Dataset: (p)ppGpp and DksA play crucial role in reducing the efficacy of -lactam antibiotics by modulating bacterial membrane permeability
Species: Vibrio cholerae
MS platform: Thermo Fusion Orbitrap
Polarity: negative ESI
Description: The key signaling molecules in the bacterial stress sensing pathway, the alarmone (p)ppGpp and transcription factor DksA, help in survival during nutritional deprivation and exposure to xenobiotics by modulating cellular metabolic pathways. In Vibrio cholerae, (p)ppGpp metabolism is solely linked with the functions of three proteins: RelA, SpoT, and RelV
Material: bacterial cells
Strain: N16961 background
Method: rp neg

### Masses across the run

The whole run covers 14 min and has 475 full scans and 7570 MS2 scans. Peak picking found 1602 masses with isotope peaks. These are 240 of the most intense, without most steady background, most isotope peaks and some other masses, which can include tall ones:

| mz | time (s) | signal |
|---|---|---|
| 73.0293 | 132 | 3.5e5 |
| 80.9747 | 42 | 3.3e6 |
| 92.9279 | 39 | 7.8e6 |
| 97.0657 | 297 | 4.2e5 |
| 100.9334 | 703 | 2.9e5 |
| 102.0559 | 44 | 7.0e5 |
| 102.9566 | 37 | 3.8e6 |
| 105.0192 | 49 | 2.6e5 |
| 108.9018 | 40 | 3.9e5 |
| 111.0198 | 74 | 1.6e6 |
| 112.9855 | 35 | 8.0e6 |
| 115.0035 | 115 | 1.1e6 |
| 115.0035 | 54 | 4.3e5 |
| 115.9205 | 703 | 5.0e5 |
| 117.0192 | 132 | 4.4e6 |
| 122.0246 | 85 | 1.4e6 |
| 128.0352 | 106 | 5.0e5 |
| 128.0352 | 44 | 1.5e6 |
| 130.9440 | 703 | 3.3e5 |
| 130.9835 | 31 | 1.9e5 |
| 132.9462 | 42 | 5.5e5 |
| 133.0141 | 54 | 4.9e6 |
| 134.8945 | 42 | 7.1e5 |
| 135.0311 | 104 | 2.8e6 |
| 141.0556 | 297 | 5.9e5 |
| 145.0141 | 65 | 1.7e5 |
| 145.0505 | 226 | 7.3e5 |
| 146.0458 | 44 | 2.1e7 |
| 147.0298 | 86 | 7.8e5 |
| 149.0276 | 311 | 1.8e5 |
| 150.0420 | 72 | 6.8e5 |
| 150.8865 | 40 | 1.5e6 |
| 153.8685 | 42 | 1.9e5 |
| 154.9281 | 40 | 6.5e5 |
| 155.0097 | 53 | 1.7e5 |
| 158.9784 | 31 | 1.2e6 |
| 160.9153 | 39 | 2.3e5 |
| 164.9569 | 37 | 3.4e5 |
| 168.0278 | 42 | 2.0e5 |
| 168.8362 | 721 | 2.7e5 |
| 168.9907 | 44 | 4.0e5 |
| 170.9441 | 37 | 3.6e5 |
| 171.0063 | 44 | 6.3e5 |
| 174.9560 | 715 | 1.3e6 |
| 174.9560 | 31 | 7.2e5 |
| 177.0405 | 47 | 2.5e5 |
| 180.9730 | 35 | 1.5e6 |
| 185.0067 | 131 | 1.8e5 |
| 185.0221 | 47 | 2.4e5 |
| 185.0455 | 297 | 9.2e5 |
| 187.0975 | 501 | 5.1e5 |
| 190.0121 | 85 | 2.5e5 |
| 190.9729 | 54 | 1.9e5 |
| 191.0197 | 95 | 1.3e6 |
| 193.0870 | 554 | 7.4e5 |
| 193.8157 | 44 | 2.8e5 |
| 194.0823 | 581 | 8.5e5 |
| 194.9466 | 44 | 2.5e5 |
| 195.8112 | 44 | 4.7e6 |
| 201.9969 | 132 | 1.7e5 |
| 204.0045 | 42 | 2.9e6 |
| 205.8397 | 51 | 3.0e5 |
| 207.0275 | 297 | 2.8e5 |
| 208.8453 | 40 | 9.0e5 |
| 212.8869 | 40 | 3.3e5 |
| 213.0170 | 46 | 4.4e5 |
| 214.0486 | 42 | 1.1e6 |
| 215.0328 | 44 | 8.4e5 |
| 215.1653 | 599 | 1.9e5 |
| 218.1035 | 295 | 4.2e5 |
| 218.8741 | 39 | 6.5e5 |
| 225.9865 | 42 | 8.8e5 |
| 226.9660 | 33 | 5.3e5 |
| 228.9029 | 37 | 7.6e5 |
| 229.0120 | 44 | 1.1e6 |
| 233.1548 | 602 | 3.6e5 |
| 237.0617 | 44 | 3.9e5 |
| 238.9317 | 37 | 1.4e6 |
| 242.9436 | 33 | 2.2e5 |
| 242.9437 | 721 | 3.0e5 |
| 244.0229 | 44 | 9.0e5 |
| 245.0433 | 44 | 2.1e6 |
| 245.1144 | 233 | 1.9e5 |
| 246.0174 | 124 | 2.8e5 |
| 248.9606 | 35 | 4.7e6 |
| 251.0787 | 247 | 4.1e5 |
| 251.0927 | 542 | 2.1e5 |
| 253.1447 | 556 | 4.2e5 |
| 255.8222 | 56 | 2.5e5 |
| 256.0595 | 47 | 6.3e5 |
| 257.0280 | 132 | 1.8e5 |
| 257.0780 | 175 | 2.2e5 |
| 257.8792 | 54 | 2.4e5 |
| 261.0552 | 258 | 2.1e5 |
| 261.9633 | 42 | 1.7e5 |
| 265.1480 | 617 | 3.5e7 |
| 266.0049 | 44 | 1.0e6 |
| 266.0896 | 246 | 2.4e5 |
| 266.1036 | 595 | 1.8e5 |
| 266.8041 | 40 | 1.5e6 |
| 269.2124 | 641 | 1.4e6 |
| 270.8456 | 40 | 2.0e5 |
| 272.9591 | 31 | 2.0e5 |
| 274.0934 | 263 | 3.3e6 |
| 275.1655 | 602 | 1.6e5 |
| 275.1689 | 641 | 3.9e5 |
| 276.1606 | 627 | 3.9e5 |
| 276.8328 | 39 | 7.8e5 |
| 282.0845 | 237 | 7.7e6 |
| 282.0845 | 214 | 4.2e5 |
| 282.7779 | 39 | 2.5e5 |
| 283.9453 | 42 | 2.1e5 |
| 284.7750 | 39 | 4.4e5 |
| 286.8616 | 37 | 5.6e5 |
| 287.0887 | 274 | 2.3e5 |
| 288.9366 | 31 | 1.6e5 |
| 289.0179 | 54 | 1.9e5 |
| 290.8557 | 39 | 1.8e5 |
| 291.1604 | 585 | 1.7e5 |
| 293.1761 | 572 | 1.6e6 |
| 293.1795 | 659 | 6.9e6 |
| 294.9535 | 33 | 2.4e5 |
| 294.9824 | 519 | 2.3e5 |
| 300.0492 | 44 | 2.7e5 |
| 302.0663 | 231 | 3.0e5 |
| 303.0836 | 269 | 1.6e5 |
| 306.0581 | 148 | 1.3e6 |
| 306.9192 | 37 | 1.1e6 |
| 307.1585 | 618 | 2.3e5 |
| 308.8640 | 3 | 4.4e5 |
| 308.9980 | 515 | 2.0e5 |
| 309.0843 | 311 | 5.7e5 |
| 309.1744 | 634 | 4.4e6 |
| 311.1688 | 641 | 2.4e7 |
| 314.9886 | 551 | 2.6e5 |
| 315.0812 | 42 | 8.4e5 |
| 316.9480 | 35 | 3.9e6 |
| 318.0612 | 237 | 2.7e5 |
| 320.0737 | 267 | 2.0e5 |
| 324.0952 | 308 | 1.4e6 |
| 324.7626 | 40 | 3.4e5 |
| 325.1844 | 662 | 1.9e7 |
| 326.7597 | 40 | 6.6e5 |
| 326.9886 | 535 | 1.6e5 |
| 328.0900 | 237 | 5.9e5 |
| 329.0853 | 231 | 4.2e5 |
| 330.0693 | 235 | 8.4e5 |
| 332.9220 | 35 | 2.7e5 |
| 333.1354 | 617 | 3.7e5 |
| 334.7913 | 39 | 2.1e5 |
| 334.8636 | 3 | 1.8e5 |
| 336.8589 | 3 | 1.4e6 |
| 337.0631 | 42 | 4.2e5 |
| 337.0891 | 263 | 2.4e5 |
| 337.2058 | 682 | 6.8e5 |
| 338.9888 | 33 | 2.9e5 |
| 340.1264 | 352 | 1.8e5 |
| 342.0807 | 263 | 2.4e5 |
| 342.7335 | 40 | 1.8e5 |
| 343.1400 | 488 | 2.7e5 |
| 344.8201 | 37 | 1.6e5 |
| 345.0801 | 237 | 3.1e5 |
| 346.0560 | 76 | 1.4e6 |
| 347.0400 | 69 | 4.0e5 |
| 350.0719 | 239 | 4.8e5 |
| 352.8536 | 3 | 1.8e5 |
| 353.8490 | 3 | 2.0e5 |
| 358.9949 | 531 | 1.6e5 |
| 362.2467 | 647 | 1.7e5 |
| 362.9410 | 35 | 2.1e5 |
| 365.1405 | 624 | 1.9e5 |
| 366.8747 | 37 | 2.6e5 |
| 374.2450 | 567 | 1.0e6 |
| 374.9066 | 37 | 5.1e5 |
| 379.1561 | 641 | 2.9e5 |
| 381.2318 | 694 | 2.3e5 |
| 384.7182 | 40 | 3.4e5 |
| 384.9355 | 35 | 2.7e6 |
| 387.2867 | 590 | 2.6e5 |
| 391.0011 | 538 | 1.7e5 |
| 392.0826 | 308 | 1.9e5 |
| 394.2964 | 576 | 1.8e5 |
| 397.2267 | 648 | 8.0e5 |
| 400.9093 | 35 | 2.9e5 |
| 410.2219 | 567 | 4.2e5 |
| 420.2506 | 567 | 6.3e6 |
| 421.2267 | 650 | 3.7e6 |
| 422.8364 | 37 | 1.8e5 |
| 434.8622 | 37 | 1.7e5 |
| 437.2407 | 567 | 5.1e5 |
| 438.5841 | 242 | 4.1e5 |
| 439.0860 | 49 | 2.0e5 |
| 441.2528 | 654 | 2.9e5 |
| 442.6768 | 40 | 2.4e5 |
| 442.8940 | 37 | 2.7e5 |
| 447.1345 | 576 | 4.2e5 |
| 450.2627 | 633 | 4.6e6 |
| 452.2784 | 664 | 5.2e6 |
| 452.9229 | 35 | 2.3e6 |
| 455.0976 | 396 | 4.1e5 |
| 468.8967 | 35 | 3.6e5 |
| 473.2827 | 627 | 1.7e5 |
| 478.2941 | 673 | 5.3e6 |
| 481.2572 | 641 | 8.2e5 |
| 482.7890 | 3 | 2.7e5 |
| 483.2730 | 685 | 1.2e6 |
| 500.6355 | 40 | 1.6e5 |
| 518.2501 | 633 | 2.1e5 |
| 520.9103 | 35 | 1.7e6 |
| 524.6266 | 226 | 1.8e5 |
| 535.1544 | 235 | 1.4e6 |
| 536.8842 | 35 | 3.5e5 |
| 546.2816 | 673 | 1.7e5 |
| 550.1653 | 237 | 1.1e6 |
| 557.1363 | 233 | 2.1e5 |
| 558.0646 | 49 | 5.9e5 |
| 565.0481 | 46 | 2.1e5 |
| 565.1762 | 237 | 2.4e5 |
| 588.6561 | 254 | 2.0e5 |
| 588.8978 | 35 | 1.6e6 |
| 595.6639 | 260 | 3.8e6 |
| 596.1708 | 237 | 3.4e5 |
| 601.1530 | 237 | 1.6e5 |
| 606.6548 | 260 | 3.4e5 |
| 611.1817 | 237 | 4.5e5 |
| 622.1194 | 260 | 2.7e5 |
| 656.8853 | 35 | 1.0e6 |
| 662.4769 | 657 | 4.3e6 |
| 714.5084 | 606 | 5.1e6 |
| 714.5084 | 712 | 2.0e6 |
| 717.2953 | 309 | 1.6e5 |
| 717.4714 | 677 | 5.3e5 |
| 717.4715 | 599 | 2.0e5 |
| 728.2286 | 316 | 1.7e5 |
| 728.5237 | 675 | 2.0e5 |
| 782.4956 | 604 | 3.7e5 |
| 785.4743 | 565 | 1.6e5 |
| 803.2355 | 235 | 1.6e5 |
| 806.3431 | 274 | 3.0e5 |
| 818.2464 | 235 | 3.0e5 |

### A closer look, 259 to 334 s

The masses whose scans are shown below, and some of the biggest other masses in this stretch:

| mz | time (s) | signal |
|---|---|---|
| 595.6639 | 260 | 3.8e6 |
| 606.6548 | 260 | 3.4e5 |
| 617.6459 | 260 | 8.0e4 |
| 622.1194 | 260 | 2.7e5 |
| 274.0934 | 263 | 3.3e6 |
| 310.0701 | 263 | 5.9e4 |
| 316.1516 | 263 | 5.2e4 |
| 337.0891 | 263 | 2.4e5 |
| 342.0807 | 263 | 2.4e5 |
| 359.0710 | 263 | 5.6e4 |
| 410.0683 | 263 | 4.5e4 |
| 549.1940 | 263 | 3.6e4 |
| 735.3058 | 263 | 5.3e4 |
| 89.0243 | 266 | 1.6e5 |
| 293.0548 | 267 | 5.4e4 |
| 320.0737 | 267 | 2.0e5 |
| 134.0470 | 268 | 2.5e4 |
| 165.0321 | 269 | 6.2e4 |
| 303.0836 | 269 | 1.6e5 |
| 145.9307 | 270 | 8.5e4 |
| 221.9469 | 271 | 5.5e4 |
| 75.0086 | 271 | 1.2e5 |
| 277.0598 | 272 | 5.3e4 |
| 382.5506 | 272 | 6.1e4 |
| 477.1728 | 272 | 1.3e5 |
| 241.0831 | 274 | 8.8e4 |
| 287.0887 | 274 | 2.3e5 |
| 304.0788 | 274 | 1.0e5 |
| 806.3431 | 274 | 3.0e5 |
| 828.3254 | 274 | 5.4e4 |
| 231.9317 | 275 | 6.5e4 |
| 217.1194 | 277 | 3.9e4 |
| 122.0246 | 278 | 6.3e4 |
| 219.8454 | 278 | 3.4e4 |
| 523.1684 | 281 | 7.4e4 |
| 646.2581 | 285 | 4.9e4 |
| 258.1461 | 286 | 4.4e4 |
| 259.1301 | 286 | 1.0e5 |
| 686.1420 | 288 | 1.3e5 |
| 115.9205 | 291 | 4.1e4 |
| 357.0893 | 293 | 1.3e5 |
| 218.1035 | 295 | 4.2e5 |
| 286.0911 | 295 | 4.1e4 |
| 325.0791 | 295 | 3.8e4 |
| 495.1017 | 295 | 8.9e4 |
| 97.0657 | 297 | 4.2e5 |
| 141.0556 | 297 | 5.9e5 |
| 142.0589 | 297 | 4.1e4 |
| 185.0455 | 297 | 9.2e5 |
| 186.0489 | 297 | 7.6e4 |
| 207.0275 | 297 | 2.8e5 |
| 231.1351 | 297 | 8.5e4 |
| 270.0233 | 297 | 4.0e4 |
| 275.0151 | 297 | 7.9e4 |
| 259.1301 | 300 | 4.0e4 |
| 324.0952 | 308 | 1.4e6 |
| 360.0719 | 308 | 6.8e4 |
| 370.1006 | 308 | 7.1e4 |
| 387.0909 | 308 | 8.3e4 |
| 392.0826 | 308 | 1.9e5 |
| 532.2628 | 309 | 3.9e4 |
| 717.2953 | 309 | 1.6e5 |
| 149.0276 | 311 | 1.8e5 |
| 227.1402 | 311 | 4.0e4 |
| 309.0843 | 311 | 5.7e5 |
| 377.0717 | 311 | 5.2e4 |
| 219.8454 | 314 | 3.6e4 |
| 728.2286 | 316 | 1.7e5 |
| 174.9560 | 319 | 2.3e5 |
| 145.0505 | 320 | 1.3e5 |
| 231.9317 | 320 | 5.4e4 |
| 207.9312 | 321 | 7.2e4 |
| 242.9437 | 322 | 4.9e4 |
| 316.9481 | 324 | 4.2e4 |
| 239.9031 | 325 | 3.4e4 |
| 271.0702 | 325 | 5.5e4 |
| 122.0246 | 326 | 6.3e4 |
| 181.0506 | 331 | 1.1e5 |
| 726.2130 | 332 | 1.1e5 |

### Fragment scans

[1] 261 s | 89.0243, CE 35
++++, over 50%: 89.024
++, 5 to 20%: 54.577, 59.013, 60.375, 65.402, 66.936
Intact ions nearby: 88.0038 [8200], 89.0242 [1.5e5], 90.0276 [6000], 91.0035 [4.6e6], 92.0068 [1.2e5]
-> The ion is C3H5O3-. This scan alone may not settle the call.

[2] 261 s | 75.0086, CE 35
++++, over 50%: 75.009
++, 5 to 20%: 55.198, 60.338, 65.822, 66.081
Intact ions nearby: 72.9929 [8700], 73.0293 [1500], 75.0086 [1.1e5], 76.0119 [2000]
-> The ion is C2H3O3-. This scan alone may not settle the call.

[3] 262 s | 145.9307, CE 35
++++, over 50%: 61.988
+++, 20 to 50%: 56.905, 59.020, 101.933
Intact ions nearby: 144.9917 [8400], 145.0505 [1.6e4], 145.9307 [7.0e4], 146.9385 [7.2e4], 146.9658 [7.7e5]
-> Likely inorganic or metal-containing ion. (p = 0.65)

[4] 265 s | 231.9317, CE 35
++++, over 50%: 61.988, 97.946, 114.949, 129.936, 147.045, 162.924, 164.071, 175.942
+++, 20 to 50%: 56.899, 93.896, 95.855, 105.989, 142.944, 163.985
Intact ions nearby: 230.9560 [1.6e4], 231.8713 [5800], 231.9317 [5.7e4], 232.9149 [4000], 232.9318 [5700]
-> Likely inorganic or metal-containing ion. This scan alone may not settle the call. (p = 0.78)

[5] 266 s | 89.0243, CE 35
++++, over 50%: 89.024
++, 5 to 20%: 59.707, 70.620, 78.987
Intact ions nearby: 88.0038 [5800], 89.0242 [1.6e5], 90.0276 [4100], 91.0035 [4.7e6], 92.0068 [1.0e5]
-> The ion is C3H5O3-. This scan alone may not settle the call.

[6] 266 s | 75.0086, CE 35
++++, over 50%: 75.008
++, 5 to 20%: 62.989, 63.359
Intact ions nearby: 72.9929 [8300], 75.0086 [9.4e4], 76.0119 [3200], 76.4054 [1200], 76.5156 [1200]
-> The ion is C2H3O3-. This scan alone may not settle the call.

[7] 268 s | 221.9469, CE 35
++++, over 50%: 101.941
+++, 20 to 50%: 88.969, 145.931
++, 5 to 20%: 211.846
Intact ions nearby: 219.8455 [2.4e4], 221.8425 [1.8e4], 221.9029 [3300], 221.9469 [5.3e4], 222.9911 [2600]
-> Likely metal adduct ion. (p = 0.60)

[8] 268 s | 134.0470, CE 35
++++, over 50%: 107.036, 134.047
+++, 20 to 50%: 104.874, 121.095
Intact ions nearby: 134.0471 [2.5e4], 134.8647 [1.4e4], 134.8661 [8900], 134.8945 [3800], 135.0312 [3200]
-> Ion formula probably C5H4N5-. (p = 0.52).
Candidates for C5H5N5 [M-H]-, with the chance of each: Adenine, Nc1nc[nH]c2ncnc1-2: 34%; not listed: 66%
Peaks: 107.036: C4H3N4- (loss of HCN); 134.047: C5H4N5- precursor

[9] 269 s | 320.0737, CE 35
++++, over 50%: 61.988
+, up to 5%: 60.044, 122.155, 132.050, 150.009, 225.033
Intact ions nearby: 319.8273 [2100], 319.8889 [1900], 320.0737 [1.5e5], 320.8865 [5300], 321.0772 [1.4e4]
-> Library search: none. Ranked ion formulas (unconfirmed): C10H14N3O9- 0.86.

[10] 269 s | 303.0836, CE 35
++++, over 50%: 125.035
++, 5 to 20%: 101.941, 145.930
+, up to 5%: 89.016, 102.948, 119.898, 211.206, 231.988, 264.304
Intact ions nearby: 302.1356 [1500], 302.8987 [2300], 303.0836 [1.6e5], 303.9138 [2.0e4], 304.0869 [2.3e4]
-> The ion is C11H15N2O8-. (p = 1.00).
Peaks: 125.035: C5H5N2O2- (loss of C6H10O6)

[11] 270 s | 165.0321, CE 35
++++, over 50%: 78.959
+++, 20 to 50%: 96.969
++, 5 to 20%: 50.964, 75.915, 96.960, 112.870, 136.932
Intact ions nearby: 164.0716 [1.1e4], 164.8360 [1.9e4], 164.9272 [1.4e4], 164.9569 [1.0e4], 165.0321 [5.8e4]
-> Likely formula C5H11O4P ([M-H]-, ion C5H10O4P-). (p = 0.98). Class: Organic phosphoric acids and derivatives.
Candidates for C5H11O4P [M-H]-, with the chance of each: dimethylallyl phosphate, CC(C)=CCOP(=O)(O)O: 13%; not listed: 87%
Peaks: 78.959: O3P- (loss of C5H10O); 96.969: H2O4P- (loss of C5H8)

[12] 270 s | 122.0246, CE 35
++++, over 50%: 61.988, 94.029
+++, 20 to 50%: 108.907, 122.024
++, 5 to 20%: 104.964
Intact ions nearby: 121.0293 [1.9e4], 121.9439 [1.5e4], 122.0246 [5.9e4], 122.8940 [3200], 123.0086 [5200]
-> Ion formula probably C6H4NO2-. This scan alone may not settle the call. Some main peaks are unassigned, so the spectrum may be mixed.

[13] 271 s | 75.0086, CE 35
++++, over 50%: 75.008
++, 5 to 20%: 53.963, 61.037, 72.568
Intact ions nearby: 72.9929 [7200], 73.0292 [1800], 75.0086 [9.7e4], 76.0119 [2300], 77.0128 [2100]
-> The ion is C2H3O3-. This scan alone may not settle the call.

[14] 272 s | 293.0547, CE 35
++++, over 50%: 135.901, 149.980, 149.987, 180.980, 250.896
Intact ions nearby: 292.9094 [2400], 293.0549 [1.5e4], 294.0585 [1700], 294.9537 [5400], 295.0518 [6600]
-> Comes out with scan 10, and together they fit one molecule, C10H14N2O6, as [M+HCOO]- there and [M+Cl]- here. Without that clue: Likely inorganic or metal-containing ion. (p = 0.65)

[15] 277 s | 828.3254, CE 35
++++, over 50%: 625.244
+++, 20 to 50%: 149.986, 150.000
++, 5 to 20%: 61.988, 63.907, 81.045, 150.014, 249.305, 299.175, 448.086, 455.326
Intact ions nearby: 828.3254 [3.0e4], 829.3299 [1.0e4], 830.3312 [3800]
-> The ion is C32H51N7NaO17-. This ion alone may not settle the call. (p = 0.93).
Peaks: 81.045: C4H5N2-; 625.244: C24H38N6NaO12-

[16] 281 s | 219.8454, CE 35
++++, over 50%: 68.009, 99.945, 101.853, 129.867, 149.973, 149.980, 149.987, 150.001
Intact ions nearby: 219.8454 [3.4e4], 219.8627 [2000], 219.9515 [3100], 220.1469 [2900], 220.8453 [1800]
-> Likely inorganic or metal-containing ion. (p = 0.65)

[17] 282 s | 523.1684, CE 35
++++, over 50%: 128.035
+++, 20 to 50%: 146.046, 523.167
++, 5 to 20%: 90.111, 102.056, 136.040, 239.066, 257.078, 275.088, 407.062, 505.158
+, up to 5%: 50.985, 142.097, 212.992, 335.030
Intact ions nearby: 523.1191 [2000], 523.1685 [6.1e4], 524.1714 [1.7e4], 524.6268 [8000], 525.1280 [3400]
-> Likely formula C22H28N4O11 ([M-H]-, ion C22H27N4O11-). (p = 0.91).
Candidates for C22H28N4O11 [M-H]-, with the chance of each: Nc1ccc(C(=O)NC(CCC(=O)NC(CCC(=O)NC(CCC(=O)O)C(=O)O)C(=O)O)C(=O)O)cc1: 49%; Nc1ccc(C(=O)NC(CCC(=O)O)C(=O)NC(CCC(=O)O)C(=O)NC(CCC(=O)O)C(=O)O)cc1: 3%; not listed: 48%
Peaks: 102.056: C4H8NO2-; 128.035: C5H6NO3-; 136.040: C7H6NO2-; 146.046: C5H8NO4-; 239.066: C10H11N2O5-; 257.078: C10H13N2O6-; 275.088: C10H15N2O7-; 505.158: C22H25N4O10- (loss of H2O); 523.167: C22H27N4O11- precursor

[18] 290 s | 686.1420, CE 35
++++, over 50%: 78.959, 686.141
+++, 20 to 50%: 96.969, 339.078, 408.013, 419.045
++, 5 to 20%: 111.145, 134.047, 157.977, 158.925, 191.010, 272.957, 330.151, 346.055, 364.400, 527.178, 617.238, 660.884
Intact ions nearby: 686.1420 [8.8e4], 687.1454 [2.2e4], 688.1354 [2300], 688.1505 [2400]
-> Tentative: 3'-Dephosphocoenzyme A (C21H35N7O13P2S, [M-H]-), CC(C)(COP(=O)(O)OP(=O)(O)OCC1OC(n2cnc3c(N)ncnc32)C(O)C1O)C(O)C(=O)NCCC(=O)NCCS, or a close isomer. Belongs to Purine nucleotides.
Peaks: 78.959: O3P-; 96.969: H2O4P-; 686.141: C21H34N7O13P2S- precursor

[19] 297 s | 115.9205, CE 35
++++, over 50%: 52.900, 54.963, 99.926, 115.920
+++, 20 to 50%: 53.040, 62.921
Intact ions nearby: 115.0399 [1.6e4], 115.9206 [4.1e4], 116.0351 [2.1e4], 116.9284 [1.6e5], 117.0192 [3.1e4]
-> Likely inorganic or metal-containing ion. (p = 0.65)

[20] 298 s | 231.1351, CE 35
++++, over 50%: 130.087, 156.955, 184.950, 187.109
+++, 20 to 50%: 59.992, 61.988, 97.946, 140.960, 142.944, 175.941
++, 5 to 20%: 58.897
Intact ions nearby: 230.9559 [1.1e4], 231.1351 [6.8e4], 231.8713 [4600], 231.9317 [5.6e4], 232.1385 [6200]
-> The ion is C10H19N2O4-. Some main peaks are unassigned, so the spectrum may be mixed.

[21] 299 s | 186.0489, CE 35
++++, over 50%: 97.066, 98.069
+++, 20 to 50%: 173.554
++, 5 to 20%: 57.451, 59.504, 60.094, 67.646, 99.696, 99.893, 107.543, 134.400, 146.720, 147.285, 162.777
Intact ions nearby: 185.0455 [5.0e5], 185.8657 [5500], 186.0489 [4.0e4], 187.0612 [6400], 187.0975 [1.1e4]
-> Ion formula probably C8H9O5-. What was isolated is the M+1 isotope of that ion.

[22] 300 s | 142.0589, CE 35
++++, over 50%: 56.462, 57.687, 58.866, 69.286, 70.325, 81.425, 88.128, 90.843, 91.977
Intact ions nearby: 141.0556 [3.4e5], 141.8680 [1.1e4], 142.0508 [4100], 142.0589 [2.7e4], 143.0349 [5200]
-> Ion formula probably C7H9O3-. What was isolated is the M+1 isotope of that ion.

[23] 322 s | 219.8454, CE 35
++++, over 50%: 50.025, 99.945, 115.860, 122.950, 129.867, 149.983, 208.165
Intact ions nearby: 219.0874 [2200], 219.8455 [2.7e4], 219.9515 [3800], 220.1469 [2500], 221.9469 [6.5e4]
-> Likely inorganic or metal-containing ion. (p = 0.65)

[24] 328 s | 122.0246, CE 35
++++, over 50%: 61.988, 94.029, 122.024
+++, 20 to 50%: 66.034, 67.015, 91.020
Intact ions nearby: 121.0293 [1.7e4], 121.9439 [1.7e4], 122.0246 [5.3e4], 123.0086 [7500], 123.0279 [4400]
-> Ion formula probably C6H4NO2-.

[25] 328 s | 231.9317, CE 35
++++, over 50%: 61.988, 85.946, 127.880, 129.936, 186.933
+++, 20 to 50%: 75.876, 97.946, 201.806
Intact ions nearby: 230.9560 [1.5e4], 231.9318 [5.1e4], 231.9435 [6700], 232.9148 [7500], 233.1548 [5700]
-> Likely inorganic or metal-containing ion. (p = 0.65)

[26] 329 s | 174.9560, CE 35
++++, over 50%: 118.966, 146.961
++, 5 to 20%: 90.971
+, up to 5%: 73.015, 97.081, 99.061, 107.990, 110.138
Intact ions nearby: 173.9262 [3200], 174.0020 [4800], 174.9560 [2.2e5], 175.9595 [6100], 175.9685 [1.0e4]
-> Probably not a sample metabolite as such: calcium adduct ion, CaC3H3O6-. (p = 0.89)

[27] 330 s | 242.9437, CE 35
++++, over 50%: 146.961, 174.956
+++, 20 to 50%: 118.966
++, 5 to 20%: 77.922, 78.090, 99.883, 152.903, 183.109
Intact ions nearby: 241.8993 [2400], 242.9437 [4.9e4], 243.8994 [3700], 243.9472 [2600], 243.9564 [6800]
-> Likely inorganic or metal-containing ion. (p = 0.80)

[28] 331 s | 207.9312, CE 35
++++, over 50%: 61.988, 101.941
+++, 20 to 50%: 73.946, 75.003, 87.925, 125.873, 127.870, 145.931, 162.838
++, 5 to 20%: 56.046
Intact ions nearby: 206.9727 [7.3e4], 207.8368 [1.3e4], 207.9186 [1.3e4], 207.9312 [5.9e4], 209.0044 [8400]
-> Likely inorganic or metal-containing ion. (p = 0.80)

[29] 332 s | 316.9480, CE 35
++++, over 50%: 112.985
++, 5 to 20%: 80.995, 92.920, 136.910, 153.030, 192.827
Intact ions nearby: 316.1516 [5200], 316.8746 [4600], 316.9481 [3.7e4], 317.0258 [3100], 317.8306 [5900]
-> Likely inorganic or metal-containing ion. (p = 0.80)

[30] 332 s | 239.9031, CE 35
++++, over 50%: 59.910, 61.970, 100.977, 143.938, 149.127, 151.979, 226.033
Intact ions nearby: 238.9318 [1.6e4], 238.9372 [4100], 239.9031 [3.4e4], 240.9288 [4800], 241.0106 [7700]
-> Likely inorganic or metal-containing ion. (p = 0.65)

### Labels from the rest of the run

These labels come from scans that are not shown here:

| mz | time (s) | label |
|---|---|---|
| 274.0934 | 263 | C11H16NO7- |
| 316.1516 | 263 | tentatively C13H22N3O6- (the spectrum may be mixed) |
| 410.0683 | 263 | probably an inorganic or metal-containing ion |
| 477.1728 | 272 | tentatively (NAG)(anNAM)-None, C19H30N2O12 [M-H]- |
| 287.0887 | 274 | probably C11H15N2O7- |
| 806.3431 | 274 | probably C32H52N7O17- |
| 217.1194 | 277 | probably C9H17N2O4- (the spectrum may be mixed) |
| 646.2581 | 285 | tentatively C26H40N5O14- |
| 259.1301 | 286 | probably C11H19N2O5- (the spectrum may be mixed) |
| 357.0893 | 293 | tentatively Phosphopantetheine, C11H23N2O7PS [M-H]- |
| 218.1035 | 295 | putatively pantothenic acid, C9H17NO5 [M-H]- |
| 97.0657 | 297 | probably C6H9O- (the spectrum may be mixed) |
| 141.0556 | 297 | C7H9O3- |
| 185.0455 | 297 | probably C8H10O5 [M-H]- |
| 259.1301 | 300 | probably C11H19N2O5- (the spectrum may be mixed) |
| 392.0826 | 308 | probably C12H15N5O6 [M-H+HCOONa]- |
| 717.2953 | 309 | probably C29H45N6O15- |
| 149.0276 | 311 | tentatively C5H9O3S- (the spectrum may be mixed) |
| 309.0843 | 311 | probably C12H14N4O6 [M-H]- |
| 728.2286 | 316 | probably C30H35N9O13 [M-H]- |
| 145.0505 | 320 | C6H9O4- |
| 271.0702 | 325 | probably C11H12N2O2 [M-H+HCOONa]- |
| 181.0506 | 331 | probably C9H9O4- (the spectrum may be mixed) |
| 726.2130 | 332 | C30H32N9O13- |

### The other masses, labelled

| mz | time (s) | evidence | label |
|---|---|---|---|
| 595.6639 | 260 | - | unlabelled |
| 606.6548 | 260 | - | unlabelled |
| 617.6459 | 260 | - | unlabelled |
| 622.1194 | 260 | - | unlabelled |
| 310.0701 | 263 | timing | probably [M+Cl]- of the molecule that gives 274.0934 (C11H17NO7) |
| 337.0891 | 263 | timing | probably [M+NO3]- of the molecule that gives 274.0934 (C11H17NO7) |
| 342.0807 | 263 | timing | probably [M-H+HCOONa]- of the molecule that gives 274.0934 (C11H17NO7) |
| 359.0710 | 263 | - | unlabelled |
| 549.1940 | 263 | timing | probably [2M-H]- of the molecule that gives 274.0934 (C11H17NO7) |
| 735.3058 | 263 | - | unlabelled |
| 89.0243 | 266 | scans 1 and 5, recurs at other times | probably C3H5O3- (perhaps background, or a peak's tail) |
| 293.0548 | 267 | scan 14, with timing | probably [M+Cl]- of the molecule that gives 303.0836 (C10H14N2O6) |
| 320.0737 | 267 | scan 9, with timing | probably [M+NO3]- of the molecule that gives 303.0836 (C10H14N2O6) |
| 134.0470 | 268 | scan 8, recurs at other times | tentatively C5H4N5- (perhaps background, or a peak's tail) |
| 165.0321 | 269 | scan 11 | probably C5H11O4P [M-H]- |
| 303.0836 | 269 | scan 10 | C11H15N2O8-, which with 293.0548 and 320.0737 fits [M+HCOO]- of C10H14N2O6 |
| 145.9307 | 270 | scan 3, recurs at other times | probably an inorganic or metal-containing ion (perhaps background, or a peak's tail) |
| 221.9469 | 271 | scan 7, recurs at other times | probably a metal adduct ion (perhaps background, or a peak's tail) |
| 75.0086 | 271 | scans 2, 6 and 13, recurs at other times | probably C2H3O3- (perhaps background, or a peak's tail) |
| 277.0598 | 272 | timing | probably [M+Cl]- of the molecule that gives 287.0887 (C10H14N2O5) |
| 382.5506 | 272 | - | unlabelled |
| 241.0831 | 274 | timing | probably [M-H]- of the molecule that gives 287.0887 (C10H14N2O5) |
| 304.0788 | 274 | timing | probably [M+NO3]- of the molecule that gives 287.0887 (C10H14N2O5) |
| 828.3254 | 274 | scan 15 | probably C32H51N7NaO17- |
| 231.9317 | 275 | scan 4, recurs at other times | probably an inorganic or metal-containing ion (perhaps background, or a peak's tail) |
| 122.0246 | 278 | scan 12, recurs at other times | tentatively C6H4NO2- (the spectrum may be mixed) (perhaps background, or a peak's tail) |
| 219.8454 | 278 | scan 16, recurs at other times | probably an inorganic or metal-containing ion (perhaps background, or a peak's tail) |
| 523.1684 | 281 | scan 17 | probably C22H28N4O11 [M-H]- |
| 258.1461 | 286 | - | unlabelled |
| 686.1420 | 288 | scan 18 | tentatively 3'-Dephosphocoenzyme A or an isomer, C21H35N7O13P2S [M-H]- |
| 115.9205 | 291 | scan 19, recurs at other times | probably an inorganic or metal-containing ion (perhaps background, or a peak's tail) |
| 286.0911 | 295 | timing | probably [M-H+HCOONa]- of the molecule that gives 218.1035 (putatively pantothenic acid) |
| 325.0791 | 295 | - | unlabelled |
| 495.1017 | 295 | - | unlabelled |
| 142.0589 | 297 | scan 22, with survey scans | probably an isotope peak of 141.0556 |
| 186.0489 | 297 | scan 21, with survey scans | probably an isotope peak of 185.0455 |
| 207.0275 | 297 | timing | probably [M+Na-2H]- of the molecule that gives 185.0455 (C8H10O5) |
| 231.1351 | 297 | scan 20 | probably C10H19N2O4- (the spectrum may be mixed) |
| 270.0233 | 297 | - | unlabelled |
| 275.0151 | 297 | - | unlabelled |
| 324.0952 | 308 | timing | probably [M-H]- of the molecule that gives 392.0826 (C12H15N5O6) |
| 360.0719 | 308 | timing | probably [M+Cl]- of the molecule that gives 392.0826 (C12H15N5O6) |
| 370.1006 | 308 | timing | probably [M+HCOO]- of the molecule that gives 392.0826 (C12H15N5O6) |
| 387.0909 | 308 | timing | probably [M+NO3]- of the molecule that gives 392.0826 (C12H15N5O6) |
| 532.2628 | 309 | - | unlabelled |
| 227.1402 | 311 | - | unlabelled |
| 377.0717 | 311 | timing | probably [M-H+HCOONa]- of the molecule that gives 309.0843 (C12H14N4O6) |
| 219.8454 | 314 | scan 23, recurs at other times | probably an inorganic or metal-containing ion (perhaps background, or a peak's tail) |
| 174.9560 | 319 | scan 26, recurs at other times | probably a calcium adduct ion (perhaps background, or a peak's tail) |
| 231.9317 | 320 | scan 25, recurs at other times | probably an inorganic or metal-containing ion (perhaps background, or a peak's tail) |
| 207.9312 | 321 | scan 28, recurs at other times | probably an inorganic or metal-containing ion (perhaps background, or a peak's tail) |
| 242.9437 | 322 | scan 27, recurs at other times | probably an inorganic or metal-containing ion (perhaps background, or a peak's tail) |
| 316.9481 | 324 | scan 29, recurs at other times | probably an inorganic or metal-containing ion (perhaps background, or a peak's tail) |
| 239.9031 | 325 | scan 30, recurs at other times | probably an inorganic or metal-containing ion (perhaps background, or a peak's tail) |
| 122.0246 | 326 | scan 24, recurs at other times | tentatively C6H4NO2- (perhaps background, or a peak's tail) |

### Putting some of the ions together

- At 263 s, 5 masses probably come from one molecule, C11H17NO7: 274.0934 [M-H]-, 310.0701 [M+Cl]-, 337.0891 [M+NO3]-, 342.0807 [M-H+HCOONa]- and 549.1940 [2M-H]-.
- At 269 s, 3 masses probably come from one molecule, C10H14N2O6: 303.0836 [M+HCOO]-, 293.0548 [M+Cl]- and 320.0737 [M+NO3]-.
- At 274 s, 4 masses probably come from one molecule, C10H14N2O5: 287.0887 [M+HCOO]-, 241.0831 [M-H]-, 277.0598 [M+Cl]- and 304.0788 [M+NO3]-.
- At 295 s, 2 masses probably come from one molecule, putatively pantothenic acid (C9H17NO5): 218.1035 [M-H]- and 286.0911 [M-H+HCOONa]-.
- At 297 s, 2 masses probably come from one molecule, C8H10O5: 185.0455 [M-H]- and 207.0275 [M+Na-2H]-.
- At 308 s, 5 masses probably come from one molecule, C12H15N5O6: 392.0826 [M-H+HCOONa]-, 324.0952 [M-H]-, 370.1006 [M+HCOO]-, 360.0719 [M+Cl]- and 387.0909 [M+NO3]-.
- At 311 s, 2 masses probably come from one molecule, C12H14N4O6: 309.0843 [M-H]- and 377.0717 [M-H+HCOONa]-.